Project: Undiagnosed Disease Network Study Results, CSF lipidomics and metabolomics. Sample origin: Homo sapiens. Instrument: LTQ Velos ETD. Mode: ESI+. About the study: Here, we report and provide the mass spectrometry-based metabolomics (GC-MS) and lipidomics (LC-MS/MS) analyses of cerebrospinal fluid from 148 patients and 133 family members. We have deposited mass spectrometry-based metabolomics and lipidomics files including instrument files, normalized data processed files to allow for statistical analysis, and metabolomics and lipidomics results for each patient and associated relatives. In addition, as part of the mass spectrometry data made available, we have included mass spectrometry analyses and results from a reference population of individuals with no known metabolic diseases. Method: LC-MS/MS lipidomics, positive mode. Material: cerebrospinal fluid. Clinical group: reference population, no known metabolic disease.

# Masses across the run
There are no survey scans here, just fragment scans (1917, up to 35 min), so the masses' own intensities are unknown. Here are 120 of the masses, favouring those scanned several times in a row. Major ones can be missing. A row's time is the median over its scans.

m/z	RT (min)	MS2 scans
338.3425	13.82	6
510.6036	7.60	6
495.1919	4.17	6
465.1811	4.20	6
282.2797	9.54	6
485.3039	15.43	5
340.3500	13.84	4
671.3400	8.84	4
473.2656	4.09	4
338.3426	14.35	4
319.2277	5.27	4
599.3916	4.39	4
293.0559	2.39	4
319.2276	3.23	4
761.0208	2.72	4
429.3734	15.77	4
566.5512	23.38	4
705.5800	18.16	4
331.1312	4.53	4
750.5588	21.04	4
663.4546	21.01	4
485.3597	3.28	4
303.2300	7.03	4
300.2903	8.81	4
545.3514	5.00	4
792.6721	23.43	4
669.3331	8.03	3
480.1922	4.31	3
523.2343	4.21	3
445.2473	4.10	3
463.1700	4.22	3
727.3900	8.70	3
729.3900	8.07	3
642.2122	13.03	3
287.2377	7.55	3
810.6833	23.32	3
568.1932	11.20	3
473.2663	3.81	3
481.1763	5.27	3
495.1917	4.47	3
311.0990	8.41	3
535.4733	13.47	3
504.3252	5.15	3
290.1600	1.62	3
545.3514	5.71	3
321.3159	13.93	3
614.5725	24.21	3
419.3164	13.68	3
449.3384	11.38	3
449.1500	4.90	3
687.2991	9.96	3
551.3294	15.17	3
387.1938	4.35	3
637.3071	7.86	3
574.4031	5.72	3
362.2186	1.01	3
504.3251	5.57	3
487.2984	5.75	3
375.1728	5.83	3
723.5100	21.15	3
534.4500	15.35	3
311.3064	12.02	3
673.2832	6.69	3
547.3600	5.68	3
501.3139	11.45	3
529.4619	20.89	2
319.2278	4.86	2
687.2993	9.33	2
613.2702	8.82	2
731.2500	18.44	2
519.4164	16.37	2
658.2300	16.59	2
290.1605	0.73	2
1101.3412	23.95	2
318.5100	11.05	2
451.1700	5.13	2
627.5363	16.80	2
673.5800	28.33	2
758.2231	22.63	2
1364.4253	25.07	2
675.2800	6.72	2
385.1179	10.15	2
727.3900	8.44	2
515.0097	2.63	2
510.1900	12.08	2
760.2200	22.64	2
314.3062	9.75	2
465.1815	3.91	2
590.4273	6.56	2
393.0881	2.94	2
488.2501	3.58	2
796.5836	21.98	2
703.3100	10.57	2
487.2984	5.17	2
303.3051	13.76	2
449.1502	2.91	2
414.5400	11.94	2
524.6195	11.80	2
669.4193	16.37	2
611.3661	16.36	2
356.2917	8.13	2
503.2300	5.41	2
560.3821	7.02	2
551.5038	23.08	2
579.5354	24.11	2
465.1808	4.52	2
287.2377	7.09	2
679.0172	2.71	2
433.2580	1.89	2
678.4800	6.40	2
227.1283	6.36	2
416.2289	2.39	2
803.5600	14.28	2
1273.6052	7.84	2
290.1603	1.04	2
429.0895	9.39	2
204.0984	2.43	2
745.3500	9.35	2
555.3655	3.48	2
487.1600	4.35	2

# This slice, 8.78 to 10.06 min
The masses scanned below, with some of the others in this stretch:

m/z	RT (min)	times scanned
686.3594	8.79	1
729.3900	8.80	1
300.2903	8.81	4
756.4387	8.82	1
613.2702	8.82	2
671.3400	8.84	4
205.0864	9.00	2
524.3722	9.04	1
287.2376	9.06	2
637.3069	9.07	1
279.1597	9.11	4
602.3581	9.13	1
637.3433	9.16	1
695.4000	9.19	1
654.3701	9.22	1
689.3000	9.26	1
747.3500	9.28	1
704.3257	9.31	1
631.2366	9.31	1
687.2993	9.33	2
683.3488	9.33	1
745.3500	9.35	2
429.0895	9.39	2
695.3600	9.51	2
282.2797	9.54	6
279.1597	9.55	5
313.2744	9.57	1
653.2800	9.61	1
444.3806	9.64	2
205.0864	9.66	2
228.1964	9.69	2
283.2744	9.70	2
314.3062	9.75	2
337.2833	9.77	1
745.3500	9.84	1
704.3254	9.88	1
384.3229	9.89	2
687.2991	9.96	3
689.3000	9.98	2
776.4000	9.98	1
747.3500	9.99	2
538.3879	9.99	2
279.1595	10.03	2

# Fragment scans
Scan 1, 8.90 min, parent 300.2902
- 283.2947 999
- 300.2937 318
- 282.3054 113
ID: Ion formula C18H38NO2+; adduct and structure open. Some main peaks are unassigned, so the spectrum may be mixed.

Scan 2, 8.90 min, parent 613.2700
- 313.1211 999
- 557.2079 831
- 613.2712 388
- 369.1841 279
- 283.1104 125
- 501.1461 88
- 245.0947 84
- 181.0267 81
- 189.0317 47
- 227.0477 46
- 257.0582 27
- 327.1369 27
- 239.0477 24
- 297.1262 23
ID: Mass differences fit C4H8 to 557.2079. Candidate ion formulas, none certain: C30H47O9P2+ 0.18. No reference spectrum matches.

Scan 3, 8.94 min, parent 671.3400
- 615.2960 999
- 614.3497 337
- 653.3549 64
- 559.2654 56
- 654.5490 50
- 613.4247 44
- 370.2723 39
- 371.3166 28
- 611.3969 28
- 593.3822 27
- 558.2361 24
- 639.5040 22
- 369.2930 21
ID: Candidate ion formulas, none certain: C30H56O14P+ 0.11. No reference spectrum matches.

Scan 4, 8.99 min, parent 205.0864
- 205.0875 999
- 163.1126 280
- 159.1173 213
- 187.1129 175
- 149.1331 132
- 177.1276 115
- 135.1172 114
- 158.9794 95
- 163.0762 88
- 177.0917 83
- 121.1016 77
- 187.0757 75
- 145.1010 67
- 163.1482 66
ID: Best ion formula, uncertain: C12H13O3+. A better scan would help confirm this.

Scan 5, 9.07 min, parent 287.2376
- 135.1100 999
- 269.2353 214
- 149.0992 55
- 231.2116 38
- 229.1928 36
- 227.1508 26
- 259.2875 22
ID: Ion formula C20H31O+; adduct and structure open. A better scan would help confirm this. Some main peaks are unassigned, so the spectrum may be mixed.

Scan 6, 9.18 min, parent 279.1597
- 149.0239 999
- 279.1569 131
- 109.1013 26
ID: Tentatively Dibutyl phthalate, CCCCOC(=O)c1ccccc1C(=O)OCCCC or a related isomer (C16H22O4, [M+H]+). Estimated probability 0.51. Class: Benzene and substituted derivatives.
Peak formulas, by exact mass:
  279.1569 C16H23O4+ (precursor)
  149.0239 C8H5O3+

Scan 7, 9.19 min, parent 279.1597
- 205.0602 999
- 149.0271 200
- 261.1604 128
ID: Ion formula C16H23O4+; adduct and structure open. A better scan would help confirm this. Some main peaks are unassigned, so the spectrum may be mixed.

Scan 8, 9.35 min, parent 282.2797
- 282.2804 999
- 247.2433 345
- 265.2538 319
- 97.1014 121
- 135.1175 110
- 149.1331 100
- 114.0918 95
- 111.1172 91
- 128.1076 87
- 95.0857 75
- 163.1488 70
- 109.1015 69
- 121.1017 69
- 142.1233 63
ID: Tentatively the lipid FA 18:1 amide (C18H35NO, [M+H]+). Estimated probability 0.61.
Peak formulas, by exact mass:
  282.2804 C18H36NO+ (precursor)
  265.2538 C18H33O+ loss of NH3
  247.2433 C18H31+ loss of H2O + NH3
  149.1331 C11H17+
  142.1233 C8H16NO+
  135.1175 C10H15+
  128.1076 C7H14NO+
  121.1017 C9H13+
  114.0918 C6H12NO+
  111.1172 C8H15+
  109.1015 C8H13+
  97.1014 C7H13+
  95.0857 C7H11+

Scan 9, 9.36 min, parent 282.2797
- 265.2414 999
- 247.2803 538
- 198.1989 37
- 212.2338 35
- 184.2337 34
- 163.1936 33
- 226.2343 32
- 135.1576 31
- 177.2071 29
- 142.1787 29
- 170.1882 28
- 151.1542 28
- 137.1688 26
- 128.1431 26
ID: Best ion formula, uncertain: C18H36NO+. A better scan would help confirm this.

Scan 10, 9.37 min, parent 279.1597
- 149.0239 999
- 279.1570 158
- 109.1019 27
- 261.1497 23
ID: Tentatively Dibutyl phthalate, CCCCOC(=O)c1ccccc1C(=O)OCCCC or a related isomer (C16H22O4, [M+H]+). Estimated probability 0.51. Class: Benzene and substituted derivatives.
Peak formulas, by exact mass:
  279.1570 C16H23O4+ (precursor)
  149.0239 C8H5O3+

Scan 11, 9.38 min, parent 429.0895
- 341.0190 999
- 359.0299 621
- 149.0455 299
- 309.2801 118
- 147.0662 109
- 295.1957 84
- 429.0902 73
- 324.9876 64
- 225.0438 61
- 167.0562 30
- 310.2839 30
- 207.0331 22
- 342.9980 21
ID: Reads as siloxane background ion. Estimated probability 0.95.

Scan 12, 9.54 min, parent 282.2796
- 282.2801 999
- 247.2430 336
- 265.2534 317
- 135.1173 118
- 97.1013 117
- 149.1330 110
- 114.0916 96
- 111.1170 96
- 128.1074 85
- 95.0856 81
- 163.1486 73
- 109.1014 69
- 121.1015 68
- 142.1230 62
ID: Tentatively the lipid FA 18:1 amide (C18H35NO, [M+H]+). Estimated probability 0.61.
Peak formulas, by exact mass:
  282.2801 C18H36NO+ (precursor)
  265.2534 C18H33O+ loss of NH3
  247.2430 C18H31+ loss of H2O + NH3
  149.1330 C11H17+
  142.1230 C8H16NO+
  135.1173 C10H15+
  128.1074 C7H14NO+
  121.1015 C9H13+
  114.0916 C6H12NO+
  111.1170 C8H15+
  109.1014 C8H13+
  97.1013 C7H13+
  95.0856 C7H11+

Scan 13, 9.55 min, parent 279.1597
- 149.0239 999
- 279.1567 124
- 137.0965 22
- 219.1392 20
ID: Tentatively Dibutyl phthalate, CCCCOC(=O)c1ccccc1C(=O)OCCCC or a related isomer (C16H22O4, [M+H]+). Estimated probability 0.51. Class: Benzene and substituted derivatives.
Peak formulas, by exact mass:
  279.1567 C16H23O4+ (precursor)
  149.0239 C8H5O3+

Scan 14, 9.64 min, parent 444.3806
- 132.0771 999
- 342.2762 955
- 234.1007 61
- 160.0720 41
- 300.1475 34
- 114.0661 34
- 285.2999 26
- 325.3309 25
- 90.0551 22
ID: Best ion formula, uncertain: C24H50N3O4+. A better scan would help confirm this. Estimated probability 0.69.
Peak formulas, by exact mass:
  342.2762 C18H36N3O3+
  160.0720 C5H10N3O3+
  132.0771 C4H10N3O2+

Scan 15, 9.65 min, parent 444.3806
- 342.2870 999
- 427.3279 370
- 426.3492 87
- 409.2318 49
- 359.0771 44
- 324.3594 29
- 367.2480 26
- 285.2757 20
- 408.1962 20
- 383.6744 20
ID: Best ion formula, uncertain: C24H50N3O4+. A better scan would help confirm this. Estimated probability 0.69.

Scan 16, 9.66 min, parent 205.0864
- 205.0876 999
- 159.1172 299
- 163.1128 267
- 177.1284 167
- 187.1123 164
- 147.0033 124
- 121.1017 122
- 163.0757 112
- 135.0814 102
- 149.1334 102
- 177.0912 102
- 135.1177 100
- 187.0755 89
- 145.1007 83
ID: Ion formula C12H13O3+; adduct and structure open. A better scan would help confirm this.

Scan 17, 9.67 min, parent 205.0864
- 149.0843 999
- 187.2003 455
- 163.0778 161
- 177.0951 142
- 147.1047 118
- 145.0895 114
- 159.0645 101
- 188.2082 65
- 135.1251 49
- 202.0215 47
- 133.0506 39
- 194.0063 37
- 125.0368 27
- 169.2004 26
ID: Best ion formula, uncertain: C12H13O3+. A better scan would help confirm this. Some main peaks are unassigned, so the spectrum may be mixed.

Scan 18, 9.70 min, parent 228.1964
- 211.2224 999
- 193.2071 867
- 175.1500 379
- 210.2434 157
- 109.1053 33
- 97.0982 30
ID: Ion formula C13H26NO2+; adduct and structure open. A better scan would help confirm this. Some main peaks are unassigned, so the spectrum may be mixed.

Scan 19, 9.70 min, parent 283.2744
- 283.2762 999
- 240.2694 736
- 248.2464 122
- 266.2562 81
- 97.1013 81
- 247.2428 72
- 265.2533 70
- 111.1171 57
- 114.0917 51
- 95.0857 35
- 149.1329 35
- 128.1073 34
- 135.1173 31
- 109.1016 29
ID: Best ion formula, uncertain: C17H35N2O+. Estimated probability 0.51.
Candidates for C17H34N2O [M+H]+, with the chance of each:
  CCCCCCC=CCCCCCCCCNC(N)=O (in silico), p=17%
  something else, p=83%
Peak formulas, by exact mass:
  283.2762 C17H35N2O+ (precursor)
  240.2694 C16H34N+ loss of HNCO
  149.1329 C11H17+
  135.1173 C10H15+
  128.1073 C7H14NO+
  114.0917 C6H12NO+
  111.1171 C8H15+
  97.1013 C7H13+
  95.0857 C7H11+

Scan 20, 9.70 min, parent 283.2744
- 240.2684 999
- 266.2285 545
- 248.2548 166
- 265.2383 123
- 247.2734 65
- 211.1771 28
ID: Best ion formula, uncertain: C17H35N2O+. A better scan would help confirm this. Estimated probability 0.75.
Peak formulas, by exact mass:
  240.2684 C16H34N+ loss of HNCO

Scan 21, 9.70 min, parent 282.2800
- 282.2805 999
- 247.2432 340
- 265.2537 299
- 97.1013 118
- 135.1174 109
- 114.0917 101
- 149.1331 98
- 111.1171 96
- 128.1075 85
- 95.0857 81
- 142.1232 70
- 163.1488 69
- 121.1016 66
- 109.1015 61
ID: Tentatively the lipid FA 18:1 amide (C18H35NO, [M+H]+). Estimated probability 0.61.
Peak formulas, by exact mass:
  282.2805 C18H36NO+ (precursor)
  265.2537 C18H33O+ loss of NH3
  247.2432 C18H31+ loss of H2O + NH3
  149.1331 C11H17+
  142.1232 C8H16NO+
  135.1174 C10H15+
  128.1075 C7H14NO+
  121.1016 C9H13+
  114.0917 C6H12NO+
  111.1171 C8H15+
  109.1015 C8H13+
  97.1013 C7H13+
  95.0857 C7H11+

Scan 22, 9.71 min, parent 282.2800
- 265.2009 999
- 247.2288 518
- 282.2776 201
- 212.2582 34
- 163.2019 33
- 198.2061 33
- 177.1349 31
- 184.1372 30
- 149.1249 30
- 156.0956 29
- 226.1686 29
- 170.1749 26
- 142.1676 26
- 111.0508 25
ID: Best ion formula, uncertain: C18H36NO+. A better scan would help confirm this. Some main peaks are unassigned, so the spectrum may be mixed.

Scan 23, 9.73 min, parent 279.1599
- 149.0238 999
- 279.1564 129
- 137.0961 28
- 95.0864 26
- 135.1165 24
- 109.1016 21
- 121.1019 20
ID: Tentatively Dibutyl phthalate, CCCCOC(=O)c1ccccc1C(=O)OCCCC or a related isomer (C16H22O4, [M+H]+). Estimated probability 0.52. Class: Benzene and substituted derivatives.
Peak formulas, by exact mass:
  279.1564 C16H23O4+ (precursor)
  149.0238 C8H5O3+

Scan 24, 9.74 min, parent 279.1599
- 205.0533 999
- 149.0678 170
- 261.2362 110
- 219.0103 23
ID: Best ion formula, uncertain: C16H23O4+. A better scan would help confirm this. Some main peaks are unassigned, so the spectrum may be mixed.

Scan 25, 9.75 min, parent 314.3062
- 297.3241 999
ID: Best ion formula, uncertain: C19H40NO2+. A better scan would help confirm this. Some main peaks are unassigned, so the spectrum may be mixed.

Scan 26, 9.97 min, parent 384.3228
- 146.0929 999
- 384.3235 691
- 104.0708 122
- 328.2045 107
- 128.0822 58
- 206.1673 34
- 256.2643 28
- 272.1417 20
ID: Ion C21H42N3O3+, likely [M+H]+ of C21H41N3O3; structure open. Estimated probability 0.90. Class: Carboxylic acids and derivatives.
Candidates for C21H41N3O3 [M+H]+, with the chance of each:
  CCCCCCCCCCCCCCCC(=O)NC(=N)N(C)CC(=O)OC (in silico), p=15%
  something else, p=85%
Peak formulas, by exact mass:
  384.3235 C21H42N3O3+ (precursor)
  146.0929 C5H12N3O2+
  128.0822 C5H10N3O+
  104.0708 C4H10NO2+

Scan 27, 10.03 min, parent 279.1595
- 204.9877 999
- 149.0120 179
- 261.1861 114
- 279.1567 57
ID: Ion formula C16H23O4+; adduct and structure open. A better scan would help confirm this. Some main peaks are unassigned, so the spectrum may be mixed.

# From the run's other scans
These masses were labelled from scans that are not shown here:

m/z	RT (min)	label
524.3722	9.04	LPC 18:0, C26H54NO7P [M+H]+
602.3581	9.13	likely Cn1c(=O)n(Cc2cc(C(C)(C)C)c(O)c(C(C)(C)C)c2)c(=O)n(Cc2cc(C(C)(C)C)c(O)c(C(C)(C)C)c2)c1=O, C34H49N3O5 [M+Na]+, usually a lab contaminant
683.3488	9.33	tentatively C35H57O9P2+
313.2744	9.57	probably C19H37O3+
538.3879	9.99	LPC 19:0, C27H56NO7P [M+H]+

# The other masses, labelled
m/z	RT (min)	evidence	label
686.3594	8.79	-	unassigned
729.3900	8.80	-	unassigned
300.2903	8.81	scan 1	probably C18H38NO2+ (the spectrum may be mixed)
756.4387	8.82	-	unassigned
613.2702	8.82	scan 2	unassigned
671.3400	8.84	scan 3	unassigned
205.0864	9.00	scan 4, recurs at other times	tentatively C12H13O3+ (perhaps background, or a peak's tail)
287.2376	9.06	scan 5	probably C20H31O+ (the spectrum may be mixed)
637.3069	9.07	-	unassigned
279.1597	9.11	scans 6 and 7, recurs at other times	tentatively Dibutyl phthalate or an isomer, C16H22O4 [M+H]+, usually a lab contaminant (perhaps background, or a peak's tail)
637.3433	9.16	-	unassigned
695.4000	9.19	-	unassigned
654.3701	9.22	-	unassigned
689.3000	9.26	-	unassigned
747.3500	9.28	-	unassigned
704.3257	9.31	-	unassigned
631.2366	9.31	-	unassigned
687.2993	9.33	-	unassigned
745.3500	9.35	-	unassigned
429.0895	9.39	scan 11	probably a siloxane background ion
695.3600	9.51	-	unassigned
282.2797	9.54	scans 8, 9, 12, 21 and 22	tentatively FA 18:1 amide, C18H35NO [M+H]+, usually a lab contaminant
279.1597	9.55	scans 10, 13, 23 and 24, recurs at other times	tentatively Dibutyl phthalate or an isomer, C16H22O4 [M+H]+, usually a lab contaminant (perhaps background, or a peak's tail)
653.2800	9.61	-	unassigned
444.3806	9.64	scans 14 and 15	tentatively C24H50N3O4+
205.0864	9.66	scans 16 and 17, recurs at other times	probably C12H13O3+ (perhaps background, or a peak's tail)
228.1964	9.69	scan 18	probably C13H26NO2+ (the spectrum may be mixed)
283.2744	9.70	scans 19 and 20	tentatively C17H35N2O+
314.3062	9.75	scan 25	tentatively C19H40NO2+ (the spectrum may be mixed)
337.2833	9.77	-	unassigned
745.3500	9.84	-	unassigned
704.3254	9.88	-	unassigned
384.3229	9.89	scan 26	probably C21H41N3O3 [M+H]+
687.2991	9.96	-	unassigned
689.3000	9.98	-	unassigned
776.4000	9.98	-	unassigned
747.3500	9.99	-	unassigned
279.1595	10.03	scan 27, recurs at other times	probably C16H23O4+ (the spectrum may be mixed) (perhaps background, or a peak's tail)